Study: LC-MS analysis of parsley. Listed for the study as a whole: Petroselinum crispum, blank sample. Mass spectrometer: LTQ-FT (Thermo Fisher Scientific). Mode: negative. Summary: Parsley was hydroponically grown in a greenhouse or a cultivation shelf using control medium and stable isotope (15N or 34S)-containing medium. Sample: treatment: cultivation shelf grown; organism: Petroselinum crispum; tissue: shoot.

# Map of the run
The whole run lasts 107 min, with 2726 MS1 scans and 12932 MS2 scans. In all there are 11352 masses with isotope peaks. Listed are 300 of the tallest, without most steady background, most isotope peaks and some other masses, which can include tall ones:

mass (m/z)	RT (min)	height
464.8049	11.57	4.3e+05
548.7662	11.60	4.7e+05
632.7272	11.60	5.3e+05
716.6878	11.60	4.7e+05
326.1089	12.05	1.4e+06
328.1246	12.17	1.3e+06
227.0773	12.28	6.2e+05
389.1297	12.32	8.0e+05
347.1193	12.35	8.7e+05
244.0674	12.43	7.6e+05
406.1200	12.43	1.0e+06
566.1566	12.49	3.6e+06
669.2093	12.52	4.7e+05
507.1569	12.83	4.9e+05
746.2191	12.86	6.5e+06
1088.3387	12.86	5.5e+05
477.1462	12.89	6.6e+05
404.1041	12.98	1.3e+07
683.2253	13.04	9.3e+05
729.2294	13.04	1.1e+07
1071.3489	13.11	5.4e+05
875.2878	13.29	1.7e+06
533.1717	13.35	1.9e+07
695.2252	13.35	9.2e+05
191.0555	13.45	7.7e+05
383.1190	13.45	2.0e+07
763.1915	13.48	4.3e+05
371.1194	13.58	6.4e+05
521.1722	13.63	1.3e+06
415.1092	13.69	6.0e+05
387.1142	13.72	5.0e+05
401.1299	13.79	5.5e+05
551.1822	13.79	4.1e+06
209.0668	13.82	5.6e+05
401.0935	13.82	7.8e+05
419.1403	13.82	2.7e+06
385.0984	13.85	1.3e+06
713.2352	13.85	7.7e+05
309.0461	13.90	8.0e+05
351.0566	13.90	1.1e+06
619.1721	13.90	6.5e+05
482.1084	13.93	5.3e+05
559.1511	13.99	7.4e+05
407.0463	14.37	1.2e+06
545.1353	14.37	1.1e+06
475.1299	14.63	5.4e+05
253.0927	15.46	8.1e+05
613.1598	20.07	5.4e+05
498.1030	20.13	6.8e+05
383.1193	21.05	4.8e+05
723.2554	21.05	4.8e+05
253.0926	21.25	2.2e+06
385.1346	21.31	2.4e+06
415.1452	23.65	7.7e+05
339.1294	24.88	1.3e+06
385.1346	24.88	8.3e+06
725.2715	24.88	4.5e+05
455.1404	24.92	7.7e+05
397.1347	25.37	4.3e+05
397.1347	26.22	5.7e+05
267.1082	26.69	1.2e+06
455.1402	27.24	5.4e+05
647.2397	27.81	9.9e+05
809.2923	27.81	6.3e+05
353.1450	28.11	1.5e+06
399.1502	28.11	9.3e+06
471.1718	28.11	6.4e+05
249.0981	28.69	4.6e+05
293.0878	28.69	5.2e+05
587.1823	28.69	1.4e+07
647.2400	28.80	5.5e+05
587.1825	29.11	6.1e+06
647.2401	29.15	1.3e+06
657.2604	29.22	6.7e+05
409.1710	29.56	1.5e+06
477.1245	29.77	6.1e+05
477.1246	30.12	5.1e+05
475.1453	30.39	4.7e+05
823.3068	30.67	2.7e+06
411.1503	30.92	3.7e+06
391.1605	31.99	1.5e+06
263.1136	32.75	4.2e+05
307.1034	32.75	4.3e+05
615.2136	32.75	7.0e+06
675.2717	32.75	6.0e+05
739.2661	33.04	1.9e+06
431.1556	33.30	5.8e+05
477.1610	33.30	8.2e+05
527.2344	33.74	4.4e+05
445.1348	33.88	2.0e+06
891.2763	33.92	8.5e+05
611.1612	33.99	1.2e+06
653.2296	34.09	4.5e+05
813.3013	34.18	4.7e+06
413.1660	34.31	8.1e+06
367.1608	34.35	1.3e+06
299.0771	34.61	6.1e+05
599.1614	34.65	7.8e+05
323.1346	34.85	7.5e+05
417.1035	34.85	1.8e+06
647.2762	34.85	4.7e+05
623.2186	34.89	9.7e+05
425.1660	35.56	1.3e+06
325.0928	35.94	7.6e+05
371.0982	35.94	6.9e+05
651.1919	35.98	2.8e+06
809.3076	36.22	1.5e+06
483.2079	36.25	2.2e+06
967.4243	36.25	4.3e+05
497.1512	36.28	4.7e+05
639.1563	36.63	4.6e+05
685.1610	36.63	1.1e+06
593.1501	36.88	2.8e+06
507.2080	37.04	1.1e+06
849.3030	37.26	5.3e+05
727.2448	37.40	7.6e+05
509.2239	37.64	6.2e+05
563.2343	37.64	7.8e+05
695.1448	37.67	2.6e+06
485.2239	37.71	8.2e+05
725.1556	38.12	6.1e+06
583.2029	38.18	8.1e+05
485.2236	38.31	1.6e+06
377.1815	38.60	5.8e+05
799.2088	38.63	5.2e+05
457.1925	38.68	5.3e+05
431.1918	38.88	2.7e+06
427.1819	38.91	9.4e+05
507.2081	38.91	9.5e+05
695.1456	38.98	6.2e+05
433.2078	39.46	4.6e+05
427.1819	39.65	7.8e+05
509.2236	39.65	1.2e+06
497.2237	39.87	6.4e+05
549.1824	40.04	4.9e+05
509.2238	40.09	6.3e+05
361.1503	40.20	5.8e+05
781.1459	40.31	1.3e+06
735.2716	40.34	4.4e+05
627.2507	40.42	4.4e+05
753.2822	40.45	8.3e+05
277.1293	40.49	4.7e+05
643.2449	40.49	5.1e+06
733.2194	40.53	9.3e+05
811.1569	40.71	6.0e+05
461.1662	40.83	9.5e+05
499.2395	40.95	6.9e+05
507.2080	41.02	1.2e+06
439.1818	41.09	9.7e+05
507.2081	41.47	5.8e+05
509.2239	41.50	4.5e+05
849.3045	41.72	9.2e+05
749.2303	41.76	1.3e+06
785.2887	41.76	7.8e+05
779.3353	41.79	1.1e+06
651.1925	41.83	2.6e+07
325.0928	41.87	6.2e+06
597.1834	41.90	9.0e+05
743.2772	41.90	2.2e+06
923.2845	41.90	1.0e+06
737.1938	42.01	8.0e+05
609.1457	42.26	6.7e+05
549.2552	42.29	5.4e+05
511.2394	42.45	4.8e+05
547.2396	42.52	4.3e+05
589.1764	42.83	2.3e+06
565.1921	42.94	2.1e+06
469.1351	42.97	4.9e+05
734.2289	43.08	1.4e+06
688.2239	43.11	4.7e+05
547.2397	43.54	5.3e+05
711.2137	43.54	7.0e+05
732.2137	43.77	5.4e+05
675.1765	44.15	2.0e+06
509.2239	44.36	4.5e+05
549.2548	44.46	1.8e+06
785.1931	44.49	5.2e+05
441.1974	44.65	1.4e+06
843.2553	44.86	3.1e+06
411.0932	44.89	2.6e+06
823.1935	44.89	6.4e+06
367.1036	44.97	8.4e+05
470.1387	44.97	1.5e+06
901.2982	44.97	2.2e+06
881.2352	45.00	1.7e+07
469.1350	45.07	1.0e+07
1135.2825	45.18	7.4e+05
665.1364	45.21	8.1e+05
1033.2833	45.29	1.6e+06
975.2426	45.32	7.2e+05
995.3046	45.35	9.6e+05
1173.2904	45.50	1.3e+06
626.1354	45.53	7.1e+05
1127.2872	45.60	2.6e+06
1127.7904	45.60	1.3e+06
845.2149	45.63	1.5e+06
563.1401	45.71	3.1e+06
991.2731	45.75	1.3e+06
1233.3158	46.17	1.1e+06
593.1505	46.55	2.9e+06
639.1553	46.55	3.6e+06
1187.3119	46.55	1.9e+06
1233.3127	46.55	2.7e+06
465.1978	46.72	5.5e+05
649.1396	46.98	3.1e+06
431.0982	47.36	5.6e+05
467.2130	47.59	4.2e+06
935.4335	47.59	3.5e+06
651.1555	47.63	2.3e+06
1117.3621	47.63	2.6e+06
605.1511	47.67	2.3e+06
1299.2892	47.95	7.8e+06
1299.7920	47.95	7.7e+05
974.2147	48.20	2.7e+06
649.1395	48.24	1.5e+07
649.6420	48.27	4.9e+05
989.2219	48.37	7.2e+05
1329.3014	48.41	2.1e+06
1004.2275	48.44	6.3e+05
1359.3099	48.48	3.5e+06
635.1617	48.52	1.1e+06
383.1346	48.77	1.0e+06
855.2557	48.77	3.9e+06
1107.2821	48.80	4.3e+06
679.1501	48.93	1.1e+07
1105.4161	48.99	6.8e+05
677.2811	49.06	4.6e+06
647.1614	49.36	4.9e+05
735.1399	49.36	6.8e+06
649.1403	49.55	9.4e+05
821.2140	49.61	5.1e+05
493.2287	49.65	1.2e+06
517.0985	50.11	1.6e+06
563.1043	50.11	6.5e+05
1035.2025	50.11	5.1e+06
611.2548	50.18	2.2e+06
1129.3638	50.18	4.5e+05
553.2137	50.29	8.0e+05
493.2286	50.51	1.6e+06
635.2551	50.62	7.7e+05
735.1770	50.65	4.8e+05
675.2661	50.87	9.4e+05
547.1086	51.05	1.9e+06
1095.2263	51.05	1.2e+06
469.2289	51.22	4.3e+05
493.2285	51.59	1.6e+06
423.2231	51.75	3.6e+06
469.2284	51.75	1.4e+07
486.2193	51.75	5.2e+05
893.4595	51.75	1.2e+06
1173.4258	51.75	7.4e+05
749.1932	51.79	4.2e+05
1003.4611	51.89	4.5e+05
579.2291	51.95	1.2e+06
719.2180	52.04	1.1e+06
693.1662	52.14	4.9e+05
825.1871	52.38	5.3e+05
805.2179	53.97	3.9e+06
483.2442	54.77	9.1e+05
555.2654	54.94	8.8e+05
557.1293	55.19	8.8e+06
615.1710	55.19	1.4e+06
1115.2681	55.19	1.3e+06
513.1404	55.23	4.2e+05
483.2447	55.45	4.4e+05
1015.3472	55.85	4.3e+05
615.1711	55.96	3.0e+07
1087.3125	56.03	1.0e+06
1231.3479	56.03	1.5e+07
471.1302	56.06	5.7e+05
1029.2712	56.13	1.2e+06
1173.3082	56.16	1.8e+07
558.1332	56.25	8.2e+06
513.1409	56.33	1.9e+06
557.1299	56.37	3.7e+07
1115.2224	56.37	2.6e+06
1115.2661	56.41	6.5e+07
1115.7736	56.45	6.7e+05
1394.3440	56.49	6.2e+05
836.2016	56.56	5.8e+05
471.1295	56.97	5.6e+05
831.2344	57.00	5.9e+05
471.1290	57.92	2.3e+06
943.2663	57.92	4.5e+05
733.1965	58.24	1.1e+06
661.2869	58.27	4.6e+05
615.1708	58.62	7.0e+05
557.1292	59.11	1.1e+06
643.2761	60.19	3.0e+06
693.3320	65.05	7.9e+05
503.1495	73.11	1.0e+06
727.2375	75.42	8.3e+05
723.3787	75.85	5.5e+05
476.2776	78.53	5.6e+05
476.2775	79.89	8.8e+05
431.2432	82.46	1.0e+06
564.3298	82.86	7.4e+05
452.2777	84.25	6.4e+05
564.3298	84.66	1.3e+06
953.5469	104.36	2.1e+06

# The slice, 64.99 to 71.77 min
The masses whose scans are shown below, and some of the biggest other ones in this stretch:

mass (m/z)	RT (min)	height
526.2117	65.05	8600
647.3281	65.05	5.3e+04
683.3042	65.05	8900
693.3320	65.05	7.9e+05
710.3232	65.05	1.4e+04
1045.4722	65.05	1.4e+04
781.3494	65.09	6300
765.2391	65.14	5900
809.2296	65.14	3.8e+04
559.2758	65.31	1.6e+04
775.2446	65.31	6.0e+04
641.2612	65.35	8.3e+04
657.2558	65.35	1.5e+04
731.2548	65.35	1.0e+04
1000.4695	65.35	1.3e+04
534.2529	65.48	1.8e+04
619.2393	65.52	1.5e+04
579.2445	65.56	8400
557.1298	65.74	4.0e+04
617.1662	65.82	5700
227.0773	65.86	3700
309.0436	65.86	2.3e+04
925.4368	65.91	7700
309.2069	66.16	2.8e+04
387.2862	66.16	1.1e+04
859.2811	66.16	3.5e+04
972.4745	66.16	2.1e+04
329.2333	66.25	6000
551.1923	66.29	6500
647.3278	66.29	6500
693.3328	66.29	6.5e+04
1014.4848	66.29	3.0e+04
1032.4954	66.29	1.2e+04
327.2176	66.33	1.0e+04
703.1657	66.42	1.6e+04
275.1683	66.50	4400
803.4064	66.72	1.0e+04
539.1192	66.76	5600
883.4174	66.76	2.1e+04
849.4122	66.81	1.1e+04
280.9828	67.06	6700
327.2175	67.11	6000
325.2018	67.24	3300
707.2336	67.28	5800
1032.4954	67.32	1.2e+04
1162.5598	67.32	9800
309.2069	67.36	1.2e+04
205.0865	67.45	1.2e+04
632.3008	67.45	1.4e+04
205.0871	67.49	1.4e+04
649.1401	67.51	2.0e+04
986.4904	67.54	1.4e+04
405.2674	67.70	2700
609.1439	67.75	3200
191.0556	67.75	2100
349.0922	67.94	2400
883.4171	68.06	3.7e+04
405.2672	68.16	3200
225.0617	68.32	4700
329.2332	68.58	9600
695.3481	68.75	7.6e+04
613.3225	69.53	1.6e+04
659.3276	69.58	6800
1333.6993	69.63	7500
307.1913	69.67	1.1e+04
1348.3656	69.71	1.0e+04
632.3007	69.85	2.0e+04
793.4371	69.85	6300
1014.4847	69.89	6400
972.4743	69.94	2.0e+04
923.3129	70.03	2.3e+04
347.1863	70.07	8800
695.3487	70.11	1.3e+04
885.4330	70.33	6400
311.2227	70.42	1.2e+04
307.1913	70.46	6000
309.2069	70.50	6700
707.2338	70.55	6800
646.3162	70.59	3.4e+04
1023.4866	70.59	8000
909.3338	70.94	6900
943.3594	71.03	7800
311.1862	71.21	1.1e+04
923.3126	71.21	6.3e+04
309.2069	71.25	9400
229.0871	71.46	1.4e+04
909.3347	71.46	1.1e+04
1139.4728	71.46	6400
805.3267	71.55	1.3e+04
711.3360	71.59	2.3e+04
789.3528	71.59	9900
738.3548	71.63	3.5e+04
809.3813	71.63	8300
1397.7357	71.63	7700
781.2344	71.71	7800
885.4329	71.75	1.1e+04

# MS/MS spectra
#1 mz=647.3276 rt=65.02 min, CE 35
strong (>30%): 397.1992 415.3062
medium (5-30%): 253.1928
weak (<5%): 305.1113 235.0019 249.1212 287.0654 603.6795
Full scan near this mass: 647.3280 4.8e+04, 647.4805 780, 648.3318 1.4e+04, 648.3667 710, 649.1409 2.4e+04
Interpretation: Tentative formulas, best first: C25H52N4O13P-, score 0.53. Assuming C25H52N4O13P-: assigned product ions: 397.1992 C17H34O8P-, 249.1212 C8H17N4O5-.

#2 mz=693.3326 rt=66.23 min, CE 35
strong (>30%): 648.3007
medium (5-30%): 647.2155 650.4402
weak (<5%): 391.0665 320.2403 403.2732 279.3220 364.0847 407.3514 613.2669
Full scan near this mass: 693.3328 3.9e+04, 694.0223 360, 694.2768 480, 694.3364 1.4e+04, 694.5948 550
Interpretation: Precursor ion composition C32H44F3N8O6-; no structure assigned.
Peak assignments: 391.0665 = C17H10F3N4O4-

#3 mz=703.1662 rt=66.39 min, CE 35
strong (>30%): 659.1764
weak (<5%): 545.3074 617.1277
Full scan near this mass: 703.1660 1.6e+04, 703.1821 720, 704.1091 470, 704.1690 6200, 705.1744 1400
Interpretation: Best ion formula, uncertain: C36H31O15-. Estimated probability 0.64.
Peak assignments: 659.1764 = C35H31O13- loss of CO2

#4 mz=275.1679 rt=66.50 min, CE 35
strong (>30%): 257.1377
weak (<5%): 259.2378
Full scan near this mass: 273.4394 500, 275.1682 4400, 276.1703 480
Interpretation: Best ion formula, uncertain: C14H27O3S-. A better scan would help confirm this. Much of the strong signal is not assigned to this ion.

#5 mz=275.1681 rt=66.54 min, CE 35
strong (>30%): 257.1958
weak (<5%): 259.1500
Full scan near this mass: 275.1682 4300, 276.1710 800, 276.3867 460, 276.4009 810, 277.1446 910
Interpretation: Best ion formula, uncertain: C14H27O3S-. A better scan would help confirm this. Much of the strong signal is not assigned to this ion.

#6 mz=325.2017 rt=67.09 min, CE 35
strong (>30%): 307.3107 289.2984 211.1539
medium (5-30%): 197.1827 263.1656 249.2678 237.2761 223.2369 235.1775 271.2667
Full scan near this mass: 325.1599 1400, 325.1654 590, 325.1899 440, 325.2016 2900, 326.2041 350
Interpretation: Best ion formula, uncertain: C18H29O5-. Much of the strong signal is not assigned to this ion.

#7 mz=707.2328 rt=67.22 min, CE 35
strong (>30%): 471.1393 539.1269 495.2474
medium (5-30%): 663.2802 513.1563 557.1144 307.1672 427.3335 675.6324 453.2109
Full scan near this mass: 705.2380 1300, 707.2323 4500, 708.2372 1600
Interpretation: Tentative formulas, best first: C32H39N2O16-, score 0.09.

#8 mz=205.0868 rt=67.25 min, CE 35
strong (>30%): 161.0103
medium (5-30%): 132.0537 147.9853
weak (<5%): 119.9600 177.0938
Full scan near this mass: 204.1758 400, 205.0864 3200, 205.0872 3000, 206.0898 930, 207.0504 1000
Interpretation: Best ion formula, uncertain: C12H13O3-. Much of the strong signal is not assigned to this ion.

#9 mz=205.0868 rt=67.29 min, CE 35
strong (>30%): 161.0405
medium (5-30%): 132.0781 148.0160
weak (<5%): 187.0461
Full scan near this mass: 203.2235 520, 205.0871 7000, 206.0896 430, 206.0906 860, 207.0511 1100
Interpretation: Best ion formula, uncertain: C12H13O3-. Much of the strong signal is not assigned to this ion.

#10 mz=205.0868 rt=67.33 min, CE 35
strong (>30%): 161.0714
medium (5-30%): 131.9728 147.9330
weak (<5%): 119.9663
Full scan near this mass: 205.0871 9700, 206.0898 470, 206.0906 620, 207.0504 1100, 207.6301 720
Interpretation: Best ion formula, uncertain: C12H13O3-. A better scan would help confirm this. Much of the strong signal is not assigned to this ion.

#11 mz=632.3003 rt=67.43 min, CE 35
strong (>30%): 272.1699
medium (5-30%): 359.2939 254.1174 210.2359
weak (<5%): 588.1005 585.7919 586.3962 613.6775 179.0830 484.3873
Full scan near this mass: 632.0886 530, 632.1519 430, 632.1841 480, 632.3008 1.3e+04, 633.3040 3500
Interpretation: Tentative formulas, best first: C32H46N3O8S-, score 0.11.

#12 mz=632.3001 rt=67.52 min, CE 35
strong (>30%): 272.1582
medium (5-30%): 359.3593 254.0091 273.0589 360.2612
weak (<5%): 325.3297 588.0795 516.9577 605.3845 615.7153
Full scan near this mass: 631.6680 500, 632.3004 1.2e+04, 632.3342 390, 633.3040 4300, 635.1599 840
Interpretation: No confident match or formula.

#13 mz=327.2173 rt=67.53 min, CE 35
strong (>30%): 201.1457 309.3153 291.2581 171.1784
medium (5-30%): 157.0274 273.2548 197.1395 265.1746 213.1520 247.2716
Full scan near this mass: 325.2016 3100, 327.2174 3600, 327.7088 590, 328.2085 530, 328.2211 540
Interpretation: Best ion formula, uncertain: C18H31O5-. Much of the strong signal is not assigned to this ion.

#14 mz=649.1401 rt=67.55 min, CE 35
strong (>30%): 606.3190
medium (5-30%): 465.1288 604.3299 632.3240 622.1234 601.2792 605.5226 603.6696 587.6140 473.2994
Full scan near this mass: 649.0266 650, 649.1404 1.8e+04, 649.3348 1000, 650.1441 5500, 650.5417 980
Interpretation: Best ion formula, uncertain: C29H29O17-. Much of the strong signal is not assigned to this ion.

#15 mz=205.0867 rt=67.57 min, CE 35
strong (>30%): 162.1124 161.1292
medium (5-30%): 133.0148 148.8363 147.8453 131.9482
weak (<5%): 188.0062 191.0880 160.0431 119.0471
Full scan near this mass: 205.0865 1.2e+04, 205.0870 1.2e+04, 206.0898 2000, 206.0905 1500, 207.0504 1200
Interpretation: Best ion formula, uncertain: C12H13O3-. A better scan would help confirm this. Much of the strong signal is not assigned to this ion. The spectrum may be mixed.

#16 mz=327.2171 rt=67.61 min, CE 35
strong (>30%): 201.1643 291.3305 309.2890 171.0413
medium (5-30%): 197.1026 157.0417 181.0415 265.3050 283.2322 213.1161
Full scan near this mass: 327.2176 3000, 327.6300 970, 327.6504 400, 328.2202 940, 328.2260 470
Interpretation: Best ion formula, uncertain: C18H31O5-. Much of the strong signal is not assigned to this ion.

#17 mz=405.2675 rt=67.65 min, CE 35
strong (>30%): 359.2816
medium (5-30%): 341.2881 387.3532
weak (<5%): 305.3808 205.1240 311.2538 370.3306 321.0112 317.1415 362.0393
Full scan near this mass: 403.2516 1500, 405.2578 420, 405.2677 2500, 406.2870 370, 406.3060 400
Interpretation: Tentative formulas, best first: C21H41O5S-, score 0.32.

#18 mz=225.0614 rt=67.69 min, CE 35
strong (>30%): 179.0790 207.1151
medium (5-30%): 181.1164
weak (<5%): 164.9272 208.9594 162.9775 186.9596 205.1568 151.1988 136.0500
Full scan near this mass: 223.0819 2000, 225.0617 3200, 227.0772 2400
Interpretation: Best ion formula, uncertain: C7H13O8-. This ion alone may not settle the call. Much of the strong signal is not assigned to this ion.

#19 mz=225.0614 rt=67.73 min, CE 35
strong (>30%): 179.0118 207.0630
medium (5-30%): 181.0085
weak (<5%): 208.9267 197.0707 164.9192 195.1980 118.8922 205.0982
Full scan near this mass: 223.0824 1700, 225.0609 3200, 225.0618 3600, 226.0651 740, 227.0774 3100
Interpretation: Best ion formula, uncertain: C7H13O8-. This ion alone may not settle the call. Much of the strong signal is not assigned to this ion.

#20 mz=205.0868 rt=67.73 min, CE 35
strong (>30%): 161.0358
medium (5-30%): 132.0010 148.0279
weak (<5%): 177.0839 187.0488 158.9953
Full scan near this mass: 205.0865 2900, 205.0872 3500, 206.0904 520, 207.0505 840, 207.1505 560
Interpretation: Best ion formula, uncertain: C12H13O3-. Much of the strong signal is not assigned to this ion.

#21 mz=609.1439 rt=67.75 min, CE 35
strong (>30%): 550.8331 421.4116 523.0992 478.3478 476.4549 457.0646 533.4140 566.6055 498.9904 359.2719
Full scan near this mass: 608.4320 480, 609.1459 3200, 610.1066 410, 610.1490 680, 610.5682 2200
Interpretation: Best ion formula, uncertain: C27H29O16-. This ion alone may not settle the call. Much of the strong signal is not assigned to this ion.

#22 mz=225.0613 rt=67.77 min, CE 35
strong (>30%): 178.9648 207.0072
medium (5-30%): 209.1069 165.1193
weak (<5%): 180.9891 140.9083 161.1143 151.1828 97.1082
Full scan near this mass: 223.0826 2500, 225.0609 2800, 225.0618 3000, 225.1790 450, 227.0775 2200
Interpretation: Best ion formula, uncertain: C7H13O8-. This ion alone may not settle the call. Much of the strong signal is not assigned to this ion. The spectrum may be mixed.

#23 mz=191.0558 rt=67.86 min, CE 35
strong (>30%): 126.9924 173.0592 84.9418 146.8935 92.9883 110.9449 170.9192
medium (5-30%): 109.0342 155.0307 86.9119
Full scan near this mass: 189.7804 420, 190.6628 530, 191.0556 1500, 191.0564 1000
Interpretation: Best ion formula, uncertain: C7H11O6-. Much of the strong signal is not assigned to this ion.

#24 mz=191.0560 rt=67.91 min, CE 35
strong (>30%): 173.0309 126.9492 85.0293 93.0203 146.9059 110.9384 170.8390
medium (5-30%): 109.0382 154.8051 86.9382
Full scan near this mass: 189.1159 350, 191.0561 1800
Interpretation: Best ion formula, uncertain: C7H11O6-. Much of the strong signal is not assigned to this ion.

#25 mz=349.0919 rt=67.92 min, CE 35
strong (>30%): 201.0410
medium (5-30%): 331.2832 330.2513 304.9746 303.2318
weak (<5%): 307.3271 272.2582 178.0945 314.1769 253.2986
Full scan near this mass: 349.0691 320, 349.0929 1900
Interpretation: Tentative formulas, best first: C17H17O8-, score 0.12.

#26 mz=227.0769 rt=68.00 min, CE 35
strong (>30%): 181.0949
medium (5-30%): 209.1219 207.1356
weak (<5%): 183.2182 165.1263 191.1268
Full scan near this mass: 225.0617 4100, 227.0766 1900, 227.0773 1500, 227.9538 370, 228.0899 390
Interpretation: The ion is C7H15O8-. This ion alone may not settle the call. Much of the strong signal is not assigned to this ion.

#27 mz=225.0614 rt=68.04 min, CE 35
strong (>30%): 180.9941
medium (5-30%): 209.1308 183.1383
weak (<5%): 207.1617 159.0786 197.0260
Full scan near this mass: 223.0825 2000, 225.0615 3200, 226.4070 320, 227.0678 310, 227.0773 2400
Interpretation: Best ion formula, uncertain: C7H13O8-. A better scan would help confirm this. Much of the strong signal is not assigned to this ion.

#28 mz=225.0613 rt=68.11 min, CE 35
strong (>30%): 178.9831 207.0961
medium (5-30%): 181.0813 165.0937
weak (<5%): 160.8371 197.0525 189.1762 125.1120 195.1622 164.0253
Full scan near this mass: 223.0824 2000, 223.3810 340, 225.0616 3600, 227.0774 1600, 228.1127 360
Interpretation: Best ion formula, uncertain: C7H13O8-. A better scan would help confirm this. Much of the strong signal is not assigned to this ion.

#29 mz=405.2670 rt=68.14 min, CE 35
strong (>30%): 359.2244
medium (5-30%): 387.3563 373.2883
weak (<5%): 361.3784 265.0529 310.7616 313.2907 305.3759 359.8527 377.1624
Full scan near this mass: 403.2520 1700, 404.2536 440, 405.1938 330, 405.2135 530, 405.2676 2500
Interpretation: Precursor loses C2H6O to 359.2244. Tentative formulas, best first: C24H38ClN2O-, score 0.08.

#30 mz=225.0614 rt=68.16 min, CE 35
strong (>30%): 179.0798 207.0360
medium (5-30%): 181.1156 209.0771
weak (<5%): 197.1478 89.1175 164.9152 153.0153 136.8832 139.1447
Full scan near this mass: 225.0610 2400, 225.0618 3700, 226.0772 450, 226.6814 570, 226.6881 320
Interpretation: Best ion formula, uncertain: C7H13O8-. A better scan would help confirm this. Much of the strong signal is not assigned to this ion.

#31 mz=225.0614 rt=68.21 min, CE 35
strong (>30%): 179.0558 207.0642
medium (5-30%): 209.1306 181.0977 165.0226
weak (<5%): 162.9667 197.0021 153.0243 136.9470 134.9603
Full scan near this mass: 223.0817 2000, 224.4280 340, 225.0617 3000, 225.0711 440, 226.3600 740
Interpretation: The ion is C7H13O8-. Much of the strong signal is not assigned to this ion.

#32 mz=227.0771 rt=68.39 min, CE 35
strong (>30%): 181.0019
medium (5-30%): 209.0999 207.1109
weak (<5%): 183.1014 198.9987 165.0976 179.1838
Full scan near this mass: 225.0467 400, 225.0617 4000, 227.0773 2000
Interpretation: The ion is C7H15O8-. This ion alone may not settle the call. Much of the strong signal is not assigned to this ion.

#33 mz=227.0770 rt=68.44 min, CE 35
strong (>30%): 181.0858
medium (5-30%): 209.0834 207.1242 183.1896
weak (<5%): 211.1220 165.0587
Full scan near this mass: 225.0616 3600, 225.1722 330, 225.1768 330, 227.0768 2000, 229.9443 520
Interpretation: The ion is C7H15O8-. This ion alone may not settle the call. Much of the strong signal is not assigned to this ion.

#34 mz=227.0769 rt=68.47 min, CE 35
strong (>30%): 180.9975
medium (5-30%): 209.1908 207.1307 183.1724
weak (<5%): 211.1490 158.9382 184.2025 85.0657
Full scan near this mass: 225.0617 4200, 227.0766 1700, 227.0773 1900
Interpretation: The ion is C7H15O8-. This ion alone may not settle the call. Much of the strong signal is not assigned to this ion.

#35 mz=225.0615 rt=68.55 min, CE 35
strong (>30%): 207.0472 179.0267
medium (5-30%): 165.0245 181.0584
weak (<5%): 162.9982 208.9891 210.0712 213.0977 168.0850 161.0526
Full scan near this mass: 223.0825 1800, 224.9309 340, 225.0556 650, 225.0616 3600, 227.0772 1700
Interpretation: Best ion formula, uncertain: C7H13O8-. This ion alone may not settle the call.

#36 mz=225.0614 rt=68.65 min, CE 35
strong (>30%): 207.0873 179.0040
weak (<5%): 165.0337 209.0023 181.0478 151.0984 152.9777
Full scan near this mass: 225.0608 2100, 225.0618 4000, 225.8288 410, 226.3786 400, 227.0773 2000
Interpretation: Best ion formula, uncertain: C7H13O8-. This ion alone may not settle the call. Much of the strong signal is not assigned to this ion.

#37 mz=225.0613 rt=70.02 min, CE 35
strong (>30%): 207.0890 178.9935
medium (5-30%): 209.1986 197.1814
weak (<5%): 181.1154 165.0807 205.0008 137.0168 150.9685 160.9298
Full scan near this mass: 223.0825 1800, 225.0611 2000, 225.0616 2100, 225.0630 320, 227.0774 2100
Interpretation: Best ion formula, uncertain: C7H13O8-. This ion alone may not settle the call. Much of the strong signal is not assigned to this ion. The spectrum may be mixed.

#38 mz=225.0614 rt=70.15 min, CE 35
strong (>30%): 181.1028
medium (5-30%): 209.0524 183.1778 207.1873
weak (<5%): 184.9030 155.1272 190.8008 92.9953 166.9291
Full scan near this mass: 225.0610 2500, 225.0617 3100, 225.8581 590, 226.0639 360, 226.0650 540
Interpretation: Best ion formula, uncertain: C7H13O8-. Much of the strong signal is not assigned to this ion. The spectrum may be mixed.

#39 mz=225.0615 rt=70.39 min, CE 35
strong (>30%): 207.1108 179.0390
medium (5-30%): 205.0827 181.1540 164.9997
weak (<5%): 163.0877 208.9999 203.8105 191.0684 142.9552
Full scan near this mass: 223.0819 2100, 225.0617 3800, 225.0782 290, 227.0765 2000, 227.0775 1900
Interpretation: Best ion formula, uncertain: C7H13O8-. This ion alone may not settle the call. Much of the strong signal is not assigned to this ion.

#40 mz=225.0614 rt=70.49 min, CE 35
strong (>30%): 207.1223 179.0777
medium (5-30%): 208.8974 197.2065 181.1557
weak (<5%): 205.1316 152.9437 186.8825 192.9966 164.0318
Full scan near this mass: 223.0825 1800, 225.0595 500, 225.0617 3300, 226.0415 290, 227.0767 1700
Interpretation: Best ion formula, uncertain: C7H13O8-. This ion alone may not settle the call. Much of the strong signal is not assigned to this ion.

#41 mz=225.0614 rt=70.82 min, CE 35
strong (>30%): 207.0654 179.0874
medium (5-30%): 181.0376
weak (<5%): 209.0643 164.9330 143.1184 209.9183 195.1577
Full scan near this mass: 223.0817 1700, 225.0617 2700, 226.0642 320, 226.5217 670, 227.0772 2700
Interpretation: Best ion formula, uncertain: C7H13O8-. This ion alone may not settle the call. Much of the strong signal is not assigned to this ion.

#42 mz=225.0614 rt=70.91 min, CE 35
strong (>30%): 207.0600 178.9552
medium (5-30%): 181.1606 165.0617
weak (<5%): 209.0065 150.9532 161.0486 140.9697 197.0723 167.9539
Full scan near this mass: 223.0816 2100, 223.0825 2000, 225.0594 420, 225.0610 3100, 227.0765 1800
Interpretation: Best ion formula, uncertain: C7H13O8-. This ion alone may not settle the call. Much of the strong signal is not assigned to this ion.

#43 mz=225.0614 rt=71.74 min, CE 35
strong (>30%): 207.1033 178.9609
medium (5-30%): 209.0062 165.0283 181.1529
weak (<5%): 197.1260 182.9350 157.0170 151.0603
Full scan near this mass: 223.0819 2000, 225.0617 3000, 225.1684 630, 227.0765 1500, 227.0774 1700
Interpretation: Best ion formula, uncertain: C7H13O8-. Much of the strong signal is not assigned to this ion.

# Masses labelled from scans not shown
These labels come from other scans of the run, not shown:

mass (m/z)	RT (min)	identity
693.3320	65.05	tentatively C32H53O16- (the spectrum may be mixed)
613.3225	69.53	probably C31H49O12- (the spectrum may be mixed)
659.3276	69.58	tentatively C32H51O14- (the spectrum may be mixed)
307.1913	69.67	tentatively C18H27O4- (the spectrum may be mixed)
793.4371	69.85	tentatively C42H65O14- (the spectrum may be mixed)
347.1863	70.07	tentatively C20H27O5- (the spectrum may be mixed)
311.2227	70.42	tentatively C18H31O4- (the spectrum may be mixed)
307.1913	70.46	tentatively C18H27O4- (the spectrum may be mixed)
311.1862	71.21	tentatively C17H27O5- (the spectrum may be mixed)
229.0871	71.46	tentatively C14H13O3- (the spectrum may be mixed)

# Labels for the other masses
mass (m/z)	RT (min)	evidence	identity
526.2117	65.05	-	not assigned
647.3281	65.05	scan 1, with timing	probably [M-H]- of the molecule that gives 693.3320 (tentatively C31H52O14)
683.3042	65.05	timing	probably [M+Cl]- of the molecule that gives 693.3320 (tentatively C31H52O14)
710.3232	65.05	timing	probably [M+NO3]- of the molecule that gives 693.3320 (tentatively C31H52O14)
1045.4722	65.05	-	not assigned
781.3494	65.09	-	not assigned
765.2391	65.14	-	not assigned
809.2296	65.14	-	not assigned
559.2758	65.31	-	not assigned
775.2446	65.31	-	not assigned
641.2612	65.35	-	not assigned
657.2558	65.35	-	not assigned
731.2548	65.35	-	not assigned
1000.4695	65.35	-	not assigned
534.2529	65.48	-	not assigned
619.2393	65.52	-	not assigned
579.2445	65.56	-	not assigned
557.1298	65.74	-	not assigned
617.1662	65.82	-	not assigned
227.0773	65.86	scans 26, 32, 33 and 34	probably C7H15O8- (the spectrum may be mixed)
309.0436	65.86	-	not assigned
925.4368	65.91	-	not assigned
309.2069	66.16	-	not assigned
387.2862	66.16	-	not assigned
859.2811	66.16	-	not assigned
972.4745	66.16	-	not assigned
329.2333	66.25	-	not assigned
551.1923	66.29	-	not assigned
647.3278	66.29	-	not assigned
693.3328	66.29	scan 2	C32H44F3N8O6-
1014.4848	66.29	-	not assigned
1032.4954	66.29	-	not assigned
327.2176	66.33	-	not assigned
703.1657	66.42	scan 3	tentatively C36H31O15-
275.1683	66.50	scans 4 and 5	tentatively C14H27O3S- (the spectrum may be mixed)
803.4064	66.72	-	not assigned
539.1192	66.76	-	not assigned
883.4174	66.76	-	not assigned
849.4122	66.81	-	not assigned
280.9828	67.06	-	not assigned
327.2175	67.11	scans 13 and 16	tentatively C18H31O5- (the spectrum may be mixed)
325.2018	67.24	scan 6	tentatively C18H29O5- (the spectrum may be mixed)
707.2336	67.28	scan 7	not assigned
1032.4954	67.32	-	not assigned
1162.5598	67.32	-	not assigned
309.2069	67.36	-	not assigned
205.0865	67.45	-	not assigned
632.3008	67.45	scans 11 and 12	not assigned
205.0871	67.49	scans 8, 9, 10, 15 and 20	tentatively C12H13O3- (the spectrum may be mixed)
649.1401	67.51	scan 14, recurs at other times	tentatively C29H29O17- (the spectrum may be mixed) (perhaps background, or a peak's tail)
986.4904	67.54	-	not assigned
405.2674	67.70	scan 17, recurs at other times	not assigned (perhaps background, or a peak's tail)
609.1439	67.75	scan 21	tentatively C27H29O16- (the spectrum may be mixed)
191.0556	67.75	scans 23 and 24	tentatively C7H11O6- (the spectrum may be mixed)
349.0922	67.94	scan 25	not assigned
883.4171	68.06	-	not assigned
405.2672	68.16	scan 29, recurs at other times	not assigned (perhaps background, or a peak's tail)
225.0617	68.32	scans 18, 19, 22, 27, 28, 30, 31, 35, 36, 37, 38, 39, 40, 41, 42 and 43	tentatively C7H13O8- (the spectrum may be mixed)
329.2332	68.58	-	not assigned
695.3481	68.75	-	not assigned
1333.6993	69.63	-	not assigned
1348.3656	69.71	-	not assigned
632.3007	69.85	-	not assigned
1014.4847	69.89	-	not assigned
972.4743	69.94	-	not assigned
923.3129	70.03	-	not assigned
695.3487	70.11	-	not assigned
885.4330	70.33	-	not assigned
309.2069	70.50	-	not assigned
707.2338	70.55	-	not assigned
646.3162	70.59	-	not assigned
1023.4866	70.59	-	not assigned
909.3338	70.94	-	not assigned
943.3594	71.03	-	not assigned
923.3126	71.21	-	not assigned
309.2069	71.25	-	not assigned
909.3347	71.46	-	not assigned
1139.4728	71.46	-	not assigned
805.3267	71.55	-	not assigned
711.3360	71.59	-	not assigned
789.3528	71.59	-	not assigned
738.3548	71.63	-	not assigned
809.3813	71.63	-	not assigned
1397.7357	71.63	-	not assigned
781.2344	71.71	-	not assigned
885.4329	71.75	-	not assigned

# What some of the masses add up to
- At 65.05 min, 4 masses probably come from one molecule, C31H52O14: 693.3320 [M+HCOO]-, 647.3281 [M-H]-, 683.3042 [M+Cl]- and 710.3232 [M+NO3]-.